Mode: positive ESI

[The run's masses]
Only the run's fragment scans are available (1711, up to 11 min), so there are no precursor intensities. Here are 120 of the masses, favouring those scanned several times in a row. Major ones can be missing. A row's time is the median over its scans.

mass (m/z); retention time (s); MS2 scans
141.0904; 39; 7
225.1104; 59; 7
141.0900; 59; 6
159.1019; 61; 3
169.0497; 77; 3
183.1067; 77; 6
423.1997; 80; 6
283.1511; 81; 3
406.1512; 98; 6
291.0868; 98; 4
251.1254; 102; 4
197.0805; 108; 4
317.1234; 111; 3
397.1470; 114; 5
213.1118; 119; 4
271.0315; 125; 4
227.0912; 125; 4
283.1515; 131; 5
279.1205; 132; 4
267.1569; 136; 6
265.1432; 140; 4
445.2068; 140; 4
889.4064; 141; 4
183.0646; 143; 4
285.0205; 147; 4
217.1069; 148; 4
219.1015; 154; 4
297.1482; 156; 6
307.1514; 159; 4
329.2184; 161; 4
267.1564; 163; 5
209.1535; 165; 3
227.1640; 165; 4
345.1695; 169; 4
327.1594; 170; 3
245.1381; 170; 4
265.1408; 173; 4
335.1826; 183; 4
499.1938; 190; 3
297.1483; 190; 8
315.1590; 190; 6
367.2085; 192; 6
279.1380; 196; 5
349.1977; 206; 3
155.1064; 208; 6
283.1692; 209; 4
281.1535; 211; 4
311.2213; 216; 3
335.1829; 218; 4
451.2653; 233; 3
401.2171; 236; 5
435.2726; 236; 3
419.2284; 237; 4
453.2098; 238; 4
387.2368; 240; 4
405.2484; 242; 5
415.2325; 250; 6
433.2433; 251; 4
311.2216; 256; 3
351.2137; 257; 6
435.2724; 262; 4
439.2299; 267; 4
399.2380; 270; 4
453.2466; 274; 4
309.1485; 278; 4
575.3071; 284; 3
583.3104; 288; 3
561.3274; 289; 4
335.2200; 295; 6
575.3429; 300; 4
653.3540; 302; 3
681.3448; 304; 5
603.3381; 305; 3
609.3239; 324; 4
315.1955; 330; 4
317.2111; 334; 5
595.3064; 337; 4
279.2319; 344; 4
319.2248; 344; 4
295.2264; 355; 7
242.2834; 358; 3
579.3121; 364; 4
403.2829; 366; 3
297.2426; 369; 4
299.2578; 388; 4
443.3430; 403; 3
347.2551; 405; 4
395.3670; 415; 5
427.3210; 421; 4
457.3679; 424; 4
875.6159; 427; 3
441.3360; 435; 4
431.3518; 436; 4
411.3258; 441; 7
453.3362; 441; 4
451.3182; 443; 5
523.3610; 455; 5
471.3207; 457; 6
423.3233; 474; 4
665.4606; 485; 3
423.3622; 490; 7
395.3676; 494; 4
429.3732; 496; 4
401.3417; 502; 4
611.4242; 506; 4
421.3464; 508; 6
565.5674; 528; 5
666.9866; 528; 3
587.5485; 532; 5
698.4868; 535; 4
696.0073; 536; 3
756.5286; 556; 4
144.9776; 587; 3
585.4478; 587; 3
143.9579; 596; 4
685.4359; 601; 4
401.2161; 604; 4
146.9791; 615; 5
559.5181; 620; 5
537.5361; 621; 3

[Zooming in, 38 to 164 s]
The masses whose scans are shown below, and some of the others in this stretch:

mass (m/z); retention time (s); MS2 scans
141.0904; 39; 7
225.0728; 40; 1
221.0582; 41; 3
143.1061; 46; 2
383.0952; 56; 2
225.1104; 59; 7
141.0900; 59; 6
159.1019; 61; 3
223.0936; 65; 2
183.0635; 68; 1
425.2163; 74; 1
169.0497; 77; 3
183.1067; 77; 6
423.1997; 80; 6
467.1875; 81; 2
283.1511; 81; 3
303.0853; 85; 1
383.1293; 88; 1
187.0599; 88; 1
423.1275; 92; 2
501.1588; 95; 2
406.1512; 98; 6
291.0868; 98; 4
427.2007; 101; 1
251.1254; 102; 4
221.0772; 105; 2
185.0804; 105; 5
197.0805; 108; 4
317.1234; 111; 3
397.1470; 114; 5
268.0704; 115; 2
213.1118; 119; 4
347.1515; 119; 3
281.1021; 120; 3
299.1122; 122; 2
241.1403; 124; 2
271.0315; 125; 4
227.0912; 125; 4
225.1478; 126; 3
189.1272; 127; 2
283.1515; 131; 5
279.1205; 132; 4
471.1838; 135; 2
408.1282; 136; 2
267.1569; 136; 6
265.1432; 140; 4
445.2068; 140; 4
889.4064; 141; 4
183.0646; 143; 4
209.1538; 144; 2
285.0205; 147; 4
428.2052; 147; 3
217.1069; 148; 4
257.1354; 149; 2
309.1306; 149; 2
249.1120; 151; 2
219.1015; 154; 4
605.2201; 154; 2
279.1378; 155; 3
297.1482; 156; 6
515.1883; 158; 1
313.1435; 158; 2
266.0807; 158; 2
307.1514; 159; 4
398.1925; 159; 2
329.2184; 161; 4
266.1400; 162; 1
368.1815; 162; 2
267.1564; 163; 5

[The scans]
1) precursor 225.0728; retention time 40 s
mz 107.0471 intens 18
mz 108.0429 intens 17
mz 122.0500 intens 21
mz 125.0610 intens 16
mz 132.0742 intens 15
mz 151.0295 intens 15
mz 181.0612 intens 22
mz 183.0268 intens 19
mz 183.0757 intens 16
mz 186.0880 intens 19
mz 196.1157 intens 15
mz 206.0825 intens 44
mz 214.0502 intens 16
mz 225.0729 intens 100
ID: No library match. No formula scored well. Mass differences fit C3H6 to 183.0268.

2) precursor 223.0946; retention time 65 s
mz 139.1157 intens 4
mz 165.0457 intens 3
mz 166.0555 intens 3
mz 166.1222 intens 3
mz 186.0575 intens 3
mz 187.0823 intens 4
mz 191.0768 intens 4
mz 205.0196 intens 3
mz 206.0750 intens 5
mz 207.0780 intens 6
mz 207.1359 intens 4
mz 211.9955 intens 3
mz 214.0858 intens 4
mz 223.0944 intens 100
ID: Best ion formula, uncertain: C10H16NaO4+. This scan alone may not settle the call.

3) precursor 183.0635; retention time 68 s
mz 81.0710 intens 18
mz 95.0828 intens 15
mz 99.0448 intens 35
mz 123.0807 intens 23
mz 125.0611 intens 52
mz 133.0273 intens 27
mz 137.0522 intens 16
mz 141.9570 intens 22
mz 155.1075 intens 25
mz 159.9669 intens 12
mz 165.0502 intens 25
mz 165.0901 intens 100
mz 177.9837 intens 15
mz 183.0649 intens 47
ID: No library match. No formula scored well. By mass alone: 123.0807 C8H11O+.

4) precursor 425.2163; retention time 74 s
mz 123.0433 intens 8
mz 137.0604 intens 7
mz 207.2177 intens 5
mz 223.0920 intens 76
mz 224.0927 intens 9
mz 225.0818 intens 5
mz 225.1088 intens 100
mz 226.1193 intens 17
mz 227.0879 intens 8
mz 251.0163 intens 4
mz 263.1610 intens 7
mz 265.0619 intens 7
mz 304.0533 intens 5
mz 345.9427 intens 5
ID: Best ion formula, uncertain: C23H29N4O4+. This scan alone may not settle the call.

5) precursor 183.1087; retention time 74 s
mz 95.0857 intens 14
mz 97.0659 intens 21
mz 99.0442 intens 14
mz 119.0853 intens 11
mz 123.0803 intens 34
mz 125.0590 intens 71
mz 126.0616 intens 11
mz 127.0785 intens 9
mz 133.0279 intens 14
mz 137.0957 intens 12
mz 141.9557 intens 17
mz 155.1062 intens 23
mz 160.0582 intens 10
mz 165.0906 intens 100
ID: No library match. No formula scored well.

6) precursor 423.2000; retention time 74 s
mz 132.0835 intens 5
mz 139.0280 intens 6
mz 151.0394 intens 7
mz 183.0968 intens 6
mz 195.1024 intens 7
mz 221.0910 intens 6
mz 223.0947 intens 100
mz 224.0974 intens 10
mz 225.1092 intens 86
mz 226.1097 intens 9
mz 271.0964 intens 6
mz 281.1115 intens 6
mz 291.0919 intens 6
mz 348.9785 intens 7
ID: Best ion formula, uncertain: C20H32NaO8+. This scan alone may not settle the call. (p = 0.79).
Peak formulas, by exact mass: 151.0394 C8H7O3+; 223.0947 C10H16NaO4+; 225.1092 C10H18NaO4+

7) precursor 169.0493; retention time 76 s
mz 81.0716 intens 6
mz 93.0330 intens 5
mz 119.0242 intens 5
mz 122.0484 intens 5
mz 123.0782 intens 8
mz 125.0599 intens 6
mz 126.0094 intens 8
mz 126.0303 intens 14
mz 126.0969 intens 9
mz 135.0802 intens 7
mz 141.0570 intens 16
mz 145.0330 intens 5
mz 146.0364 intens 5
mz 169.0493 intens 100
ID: Best ion formula, uncertain: C8H9O4+.

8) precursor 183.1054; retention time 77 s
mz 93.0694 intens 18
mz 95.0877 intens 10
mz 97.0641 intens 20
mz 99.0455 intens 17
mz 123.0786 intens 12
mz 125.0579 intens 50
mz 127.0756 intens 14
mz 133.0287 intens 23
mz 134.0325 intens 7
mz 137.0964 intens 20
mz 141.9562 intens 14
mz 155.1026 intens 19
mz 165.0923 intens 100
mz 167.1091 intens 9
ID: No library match. No formula scored well.

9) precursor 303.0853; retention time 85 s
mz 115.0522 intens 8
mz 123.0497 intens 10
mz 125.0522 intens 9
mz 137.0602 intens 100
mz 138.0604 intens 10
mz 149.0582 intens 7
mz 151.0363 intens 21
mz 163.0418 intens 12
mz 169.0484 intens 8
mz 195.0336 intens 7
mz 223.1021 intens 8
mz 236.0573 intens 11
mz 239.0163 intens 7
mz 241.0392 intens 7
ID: Best ion formula, uncertain: C16H15O6+. (p = 0.60).
Peak formulas, by exact mass: 137.0602 C8H9O2+; 169.0484 C8H9O4+

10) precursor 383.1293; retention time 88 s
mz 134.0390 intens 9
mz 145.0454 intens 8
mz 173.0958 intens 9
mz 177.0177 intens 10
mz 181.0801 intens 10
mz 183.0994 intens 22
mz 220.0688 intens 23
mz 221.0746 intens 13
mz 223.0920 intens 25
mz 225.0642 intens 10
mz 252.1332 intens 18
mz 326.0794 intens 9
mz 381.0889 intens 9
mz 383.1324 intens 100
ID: Best ion formula, uncertain: C16H24NaO9+. This scan alone may not settle the call.

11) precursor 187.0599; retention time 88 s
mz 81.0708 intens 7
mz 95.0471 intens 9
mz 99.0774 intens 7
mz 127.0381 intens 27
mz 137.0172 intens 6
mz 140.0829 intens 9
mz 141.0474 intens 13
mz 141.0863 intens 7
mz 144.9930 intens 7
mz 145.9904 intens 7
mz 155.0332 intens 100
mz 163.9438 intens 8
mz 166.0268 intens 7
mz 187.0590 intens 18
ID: Likely formula C8H10O5 ([M+H]+, ion C8H11O5+). (p = 0.78).
Peak formulas, by exact mass: 127.0381 C6H7O3+ loss of C2H4O2; 155.0332 C7H7O4+ loss of CH4O; 187.0590 C8H11O5+ (precursor)
Structure candidates for C8H10O5 [M+H]+, most likely first: COC1OCC(O)C2OC(=O)C=C12 (4%); 2,4-dimethoxybenzene-1,3,5-triol, COc1c(O)cc(O)c(OC)c1O (4%); COCC1=C(C(=O)CO)COC1=O (in silico) (3%); none of these (89%)

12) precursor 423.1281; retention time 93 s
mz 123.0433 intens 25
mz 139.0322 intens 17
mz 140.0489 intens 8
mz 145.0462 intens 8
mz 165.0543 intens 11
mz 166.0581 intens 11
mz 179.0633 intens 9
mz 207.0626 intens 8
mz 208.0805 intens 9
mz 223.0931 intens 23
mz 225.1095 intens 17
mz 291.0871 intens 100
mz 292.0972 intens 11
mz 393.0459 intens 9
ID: Likely formula C20H22O10 ([M+H]+, ion C20H23O10+). (p = 0.81).
Peak formulas, by exact mass: 123.0433 C7H7O2+; 165.0543 C9H9O3+; 291.0871 C15H15O6+

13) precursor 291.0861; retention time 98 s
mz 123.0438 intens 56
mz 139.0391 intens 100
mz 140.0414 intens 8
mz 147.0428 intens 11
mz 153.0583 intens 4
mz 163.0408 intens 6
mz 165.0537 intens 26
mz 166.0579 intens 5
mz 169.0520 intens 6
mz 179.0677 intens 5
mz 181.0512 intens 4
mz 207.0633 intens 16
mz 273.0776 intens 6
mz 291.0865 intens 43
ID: The ion is C15H15O6+. This scan alone may not settle the call. (p = 0.98).
Peak formulas, by exact mass: 123.0438 C7H7O2+; 139.0391 C7H7O3+; 147.0428 C9H7O2+; 165.0537 C9H9O3+; 291.0865 C15H15O6+ (precursor)
Structure candidates for C15H14O6 [M+H]+, most likely first: epicatechin, Oc1cc(O)c2c(c1)OC(c1ccc(O)c(O)c1)C(O)C2 (23%); O=C1C=CC(C2Oc3cc(O)cc(O)c3CC2O)CC1=O (4%); none of these (73%)

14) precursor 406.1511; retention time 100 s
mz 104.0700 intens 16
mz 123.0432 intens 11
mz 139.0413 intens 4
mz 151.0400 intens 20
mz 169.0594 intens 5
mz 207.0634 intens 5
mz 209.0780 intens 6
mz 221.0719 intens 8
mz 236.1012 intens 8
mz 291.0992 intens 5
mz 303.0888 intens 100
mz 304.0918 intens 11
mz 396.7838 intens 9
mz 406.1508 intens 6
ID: Best ion formula, uncertain: C20H24NO8+. This scan alone may not settle the call. (p = 0.75).
Peak formulas, by exact mass: 104.0700 C4H10NO2+; 123.0432 C7H7O2+; 303.0888 C19H13NO3+•; 406.1508 C20H24NO8+ (precursor)
Structure candidates for C20H23NO8 [M+H]+, most likely first: O=C(O)CCCNCc1c(O)cc(O)c2c1OC(c1ccc(O)c(O)c1)C(O)C2 (in silico) (14%); none of these (86%)

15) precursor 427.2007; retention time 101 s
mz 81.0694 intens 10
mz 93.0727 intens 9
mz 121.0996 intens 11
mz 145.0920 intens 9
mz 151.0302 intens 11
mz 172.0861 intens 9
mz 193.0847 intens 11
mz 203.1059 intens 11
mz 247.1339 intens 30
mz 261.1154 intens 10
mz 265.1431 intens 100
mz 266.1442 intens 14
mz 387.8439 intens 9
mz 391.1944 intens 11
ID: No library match. No formula scored well. By mass alone: 172.0861 C10H10N3+, 81.0694 C6H9+.

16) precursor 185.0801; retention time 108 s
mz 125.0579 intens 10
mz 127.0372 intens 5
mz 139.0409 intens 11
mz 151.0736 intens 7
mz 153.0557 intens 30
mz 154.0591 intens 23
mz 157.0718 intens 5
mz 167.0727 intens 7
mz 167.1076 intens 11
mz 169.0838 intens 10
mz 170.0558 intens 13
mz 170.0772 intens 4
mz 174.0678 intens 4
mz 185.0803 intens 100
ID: Best ion formula, uncertain: C9H13O4+. This scan alone may not settle the call.

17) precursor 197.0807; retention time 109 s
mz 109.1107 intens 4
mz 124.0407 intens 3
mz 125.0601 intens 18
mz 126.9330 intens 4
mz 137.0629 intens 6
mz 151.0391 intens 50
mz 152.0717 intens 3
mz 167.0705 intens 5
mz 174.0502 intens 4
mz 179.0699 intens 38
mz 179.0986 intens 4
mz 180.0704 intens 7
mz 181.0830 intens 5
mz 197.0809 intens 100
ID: Tentatively beta-Hydroxypropiovanillone, COc1cc(C(=O)CCO)ccc1O (C10H12O4, [M+H]+). This scan alone may not settle the call. (p = 0.54).
Peak formulas, by exact mass: 125.0601 C7H9O2+ loss of C3H4O2; 151.0391 C8H7O3+ loss of C2H6O; 167.0705 C9H11O3+ loss of CH2O; 179.0699 C10H11O3+ loss of H2O; 197.0809 C10H13O4+ (precursor)
Structure candidates for C10H12O4 [M+H]+, most likely first: beta-Hydroxypropiovanillone, COc1cc(C(=O)CCO)ccc1O (54%); 3-hydroxy-1-(3-hydroxy-4-methoxyphenyl)propan-1-one, COc1ccc(C(=O)CCO)cc1O (3%); none of these (43%)

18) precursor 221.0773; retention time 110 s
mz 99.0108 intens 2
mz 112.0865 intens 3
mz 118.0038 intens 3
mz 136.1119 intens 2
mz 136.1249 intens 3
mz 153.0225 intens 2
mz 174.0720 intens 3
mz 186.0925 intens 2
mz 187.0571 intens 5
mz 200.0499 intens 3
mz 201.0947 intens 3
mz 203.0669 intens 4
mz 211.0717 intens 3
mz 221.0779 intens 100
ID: Best ion formula, uncertain: C10H14NaO4+. This scan alone may not settle the call.

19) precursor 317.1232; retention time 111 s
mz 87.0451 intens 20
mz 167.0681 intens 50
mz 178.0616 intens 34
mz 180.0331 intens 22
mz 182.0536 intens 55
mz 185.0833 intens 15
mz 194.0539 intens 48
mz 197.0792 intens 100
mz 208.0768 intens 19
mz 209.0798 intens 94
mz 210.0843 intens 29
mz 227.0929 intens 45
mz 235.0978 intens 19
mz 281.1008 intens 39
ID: Best ion formula, uncertain: C14H21O8+. Much of the strong signal is not assigned to this ion.

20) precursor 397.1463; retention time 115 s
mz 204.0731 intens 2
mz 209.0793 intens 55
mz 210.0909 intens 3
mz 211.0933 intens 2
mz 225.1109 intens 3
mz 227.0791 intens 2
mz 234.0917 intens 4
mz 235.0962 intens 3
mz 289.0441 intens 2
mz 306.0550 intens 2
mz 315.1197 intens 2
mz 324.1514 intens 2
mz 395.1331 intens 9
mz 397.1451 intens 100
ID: Best ion formula, uncertain: C17H26NaO9+. This scan alone may not settle the call.

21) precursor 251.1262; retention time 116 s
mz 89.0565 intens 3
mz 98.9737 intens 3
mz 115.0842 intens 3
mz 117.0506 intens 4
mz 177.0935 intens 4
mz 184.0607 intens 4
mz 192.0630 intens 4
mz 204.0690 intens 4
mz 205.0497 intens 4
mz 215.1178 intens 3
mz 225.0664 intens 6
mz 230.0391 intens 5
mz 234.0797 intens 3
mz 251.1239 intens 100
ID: Best ion formula, uncertain: C12H20NaO4+. This scan alone may not settle the call.

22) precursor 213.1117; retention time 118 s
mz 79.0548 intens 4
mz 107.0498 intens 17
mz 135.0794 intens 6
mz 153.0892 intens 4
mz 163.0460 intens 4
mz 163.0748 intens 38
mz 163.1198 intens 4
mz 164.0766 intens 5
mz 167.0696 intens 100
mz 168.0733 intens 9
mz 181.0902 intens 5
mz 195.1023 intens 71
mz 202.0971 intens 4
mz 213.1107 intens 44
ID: Likely formula C11H16O4 ([M+H]+, ion C11H17O4+). This scan alone may not settle the call. (p = 0.77).
Peak formulas, by exact mass: 79.0548 C6H7+; 107.0498 C7H7O+; 135.0794 C9H11O+ loss of C2H6O3; 163.0748 C10H11O2+; 167.0696 C9H11O3+ loss of C2H6O; 213.1107 C11H17O4+ (precursor)
Structure candidates for C11H16O4 [M+H]+, most likely first: 4-(3-hydroxypropyl)-2,6-dimethoxyphenol, COc1cc(CCCO)cc(OC)c1O (19%); 5-(3-Hydroxypropyl)-2,3-dimethoxyphenol, COc1cc(CCCO)cc(O)c1OC (8%); none of these (73%)

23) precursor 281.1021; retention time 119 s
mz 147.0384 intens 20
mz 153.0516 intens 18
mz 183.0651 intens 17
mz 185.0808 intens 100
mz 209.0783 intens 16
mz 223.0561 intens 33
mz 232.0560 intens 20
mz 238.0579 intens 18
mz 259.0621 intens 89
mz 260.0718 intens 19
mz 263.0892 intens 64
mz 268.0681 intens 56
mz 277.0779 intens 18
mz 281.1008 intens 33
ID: The ion is C14H17O6+. This scan alone may not settle the call. Much of the strong signal is not assigned to this ion.

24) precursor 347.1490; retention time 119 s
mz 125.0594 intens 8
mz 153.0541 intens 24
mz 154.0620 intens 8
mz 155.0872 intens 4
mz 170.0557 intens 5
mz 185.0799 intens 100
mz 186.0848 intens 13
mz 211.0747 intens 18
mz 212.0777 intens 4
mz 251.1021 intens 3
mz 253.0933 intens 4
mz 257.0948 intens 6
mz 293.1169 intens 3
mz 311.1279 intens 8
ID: Best ion formula, uncertain: C19H23O6+. (p = 0.56).
Peak formulas, by exact mass: 125.0594 C7H9O2+; 153.0541 C8H9O3+; 185.0799 C9H13O4+; 211.0747 C14H11O2+; 257.0948 C19H13O+; 311.1279 C19H19O4+ loss of 2 H2O

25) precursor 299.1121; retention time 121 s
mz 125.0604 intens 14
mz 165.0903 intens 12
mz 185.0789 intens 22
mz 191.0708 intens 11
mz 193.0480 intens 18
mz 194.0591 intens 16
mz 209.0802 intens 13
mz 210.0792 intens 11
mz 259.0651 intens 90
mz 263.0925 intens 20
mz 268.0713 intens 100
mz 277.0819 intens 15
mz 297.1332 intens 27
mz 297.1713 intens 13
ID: Best ion formula, uncertain: C14H19O7+. Another ion of the same compound would help confirm this. Much of the strong signal is not assigned to this ion.

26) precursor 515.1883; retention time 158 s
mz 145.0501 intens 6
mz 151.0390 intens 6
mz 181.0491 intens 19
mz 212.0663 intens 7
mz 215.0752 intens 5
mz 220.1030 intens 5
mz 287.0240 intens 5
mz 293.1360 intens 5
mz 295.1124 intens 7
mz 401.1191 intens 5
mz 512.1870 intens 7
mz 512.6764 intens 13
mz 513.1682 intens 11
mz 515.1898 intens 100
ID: Best ion formula, uncertain: C25H32NaO10+.

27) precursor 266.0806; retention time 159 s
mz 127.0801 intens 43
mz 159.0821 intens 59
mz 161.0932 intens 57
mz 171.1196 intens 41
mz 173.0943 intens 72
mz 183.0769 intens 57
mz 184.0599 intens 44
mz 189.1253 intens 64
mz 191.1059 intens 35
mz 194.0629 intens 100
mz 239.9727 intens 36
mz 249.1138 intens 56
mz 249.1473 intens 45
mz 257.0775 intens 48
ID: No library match. No formula scored well.

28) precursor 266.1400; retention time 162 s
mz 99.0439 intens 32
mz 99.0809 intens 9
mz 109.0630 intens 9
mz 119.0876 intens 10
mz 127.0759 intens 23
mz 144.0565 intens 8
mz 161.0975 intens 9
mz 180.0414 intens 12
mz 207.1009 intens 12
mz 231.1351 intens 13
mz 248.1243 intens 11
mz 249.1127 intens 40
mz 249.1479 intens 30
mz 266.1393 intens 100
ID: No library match. No formula scored well. Mass differences fit NH3 to 249.1127. By mass alone: 127.0759 C7H11O2+, 99.0809 C6H11O+, 99.0439 C5H7O2+.

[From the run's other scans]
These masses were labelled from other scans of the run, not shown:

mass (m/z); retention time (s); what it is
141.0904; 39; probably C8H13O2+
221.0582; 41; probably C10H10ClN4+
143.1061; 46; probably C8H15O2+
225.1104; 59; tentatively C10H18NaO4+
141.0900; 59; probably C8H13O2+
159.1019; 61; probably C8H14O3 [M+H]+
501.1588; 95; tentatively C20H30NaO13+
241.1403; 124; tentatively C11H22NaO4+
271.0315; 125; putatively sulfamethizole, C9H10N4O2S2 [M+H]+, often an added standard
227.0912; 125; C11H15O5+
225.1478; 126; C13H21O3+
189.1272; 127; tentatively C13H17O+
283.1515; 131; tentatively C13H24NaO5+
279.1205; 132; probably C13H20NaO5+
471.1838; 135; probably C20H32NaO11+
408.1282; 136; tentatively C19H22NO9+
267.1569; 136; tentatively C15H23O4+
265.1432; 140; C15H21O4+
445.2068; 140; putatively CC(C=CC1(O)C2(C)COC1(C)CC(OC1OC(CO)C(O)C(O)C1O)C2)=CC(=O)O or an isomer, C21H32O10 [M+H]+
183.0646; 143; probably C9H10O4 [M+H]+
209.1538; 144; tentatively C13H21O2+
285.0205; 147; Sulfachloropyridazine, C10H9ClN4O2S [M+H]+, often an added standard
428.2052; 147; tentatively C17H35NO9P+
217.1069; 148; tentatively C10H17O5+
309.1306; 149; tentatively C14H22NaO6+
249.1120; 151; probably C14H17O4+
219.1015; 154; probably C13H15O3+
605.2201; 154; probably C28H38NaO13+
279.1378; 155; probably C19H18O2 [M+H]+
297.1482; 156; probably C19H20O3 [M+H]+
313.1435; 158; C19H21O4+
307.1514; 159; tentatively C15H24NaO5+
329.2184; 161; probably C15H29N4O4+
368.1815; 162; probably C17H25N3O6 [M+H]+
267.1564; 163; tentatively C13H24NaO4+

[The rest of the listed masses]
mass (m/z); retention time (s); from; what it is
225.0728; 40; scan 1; not assigned
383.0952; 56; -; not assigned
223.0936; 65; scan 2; tentatively C10H16NaO4+
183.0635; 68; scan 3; not assigned
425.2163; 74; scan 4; tentatively C23H29N4O4+
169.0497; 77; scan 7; tentatively C8H9O4+
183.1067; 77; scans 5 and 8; not assigned
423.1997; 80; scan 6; tentatively C20H32NaO8+
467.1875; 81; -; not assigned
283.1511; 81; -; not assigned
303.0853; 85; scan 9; tentatively C16H15O6+
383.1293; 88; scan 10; tentatively C16H24NaO9+
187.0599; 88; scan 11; probably C8H10O5 [M+H]+
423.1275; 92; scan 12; probably C20H22O10 [M+H]+
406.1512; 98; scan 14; tentatively C20H24NO8+
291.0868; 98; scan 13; probably C15H15O6+
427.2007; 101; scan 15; not assigned
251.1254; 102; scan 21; tentatively C12H20NaO4+
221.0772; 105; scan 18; tentatively C10H14NaO4+
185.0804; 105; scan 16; tentatively C9H13O4+
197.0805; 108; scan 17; tentatively beta-Hydroxypropiovanillone, C10H12O4 [M+H]+
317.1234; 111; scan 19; tentatively C14H21O8+ (the spectrum may be mixed)
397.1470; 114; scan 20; tentatively C17H26NaO9+
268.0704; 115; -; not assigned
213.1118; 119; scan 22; probably C11H16O4 [M+H]+
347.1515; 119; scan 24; tentatively C19H23O6+
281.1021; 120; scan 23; probably C14H17O6+ (the spectrum may be mixed)
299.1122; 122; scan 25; tentatively C14H19O7+ (the spectrum may be mixed)
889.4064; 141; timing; probably [2M+H]+ of the molecule that gives 445.2068 (C21H32O10)
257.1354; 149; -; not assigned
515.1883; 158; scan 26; tentatively C25H32NaO10+
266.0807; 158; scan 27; not assigned
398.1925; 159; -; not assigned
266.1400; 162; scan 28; not assigned

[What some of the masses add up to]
- At 140 s, 2 masses probably come from one molecule, putatively CC(C=CC1(O)C2(C)COC1(C)CC(OC1OC(CO)C(O)C(O)C1O)C2)=CC(=O)O or an isomer (C21H32O10): 445.2068 [M+H]+ and 889.4064 [2M+H]+.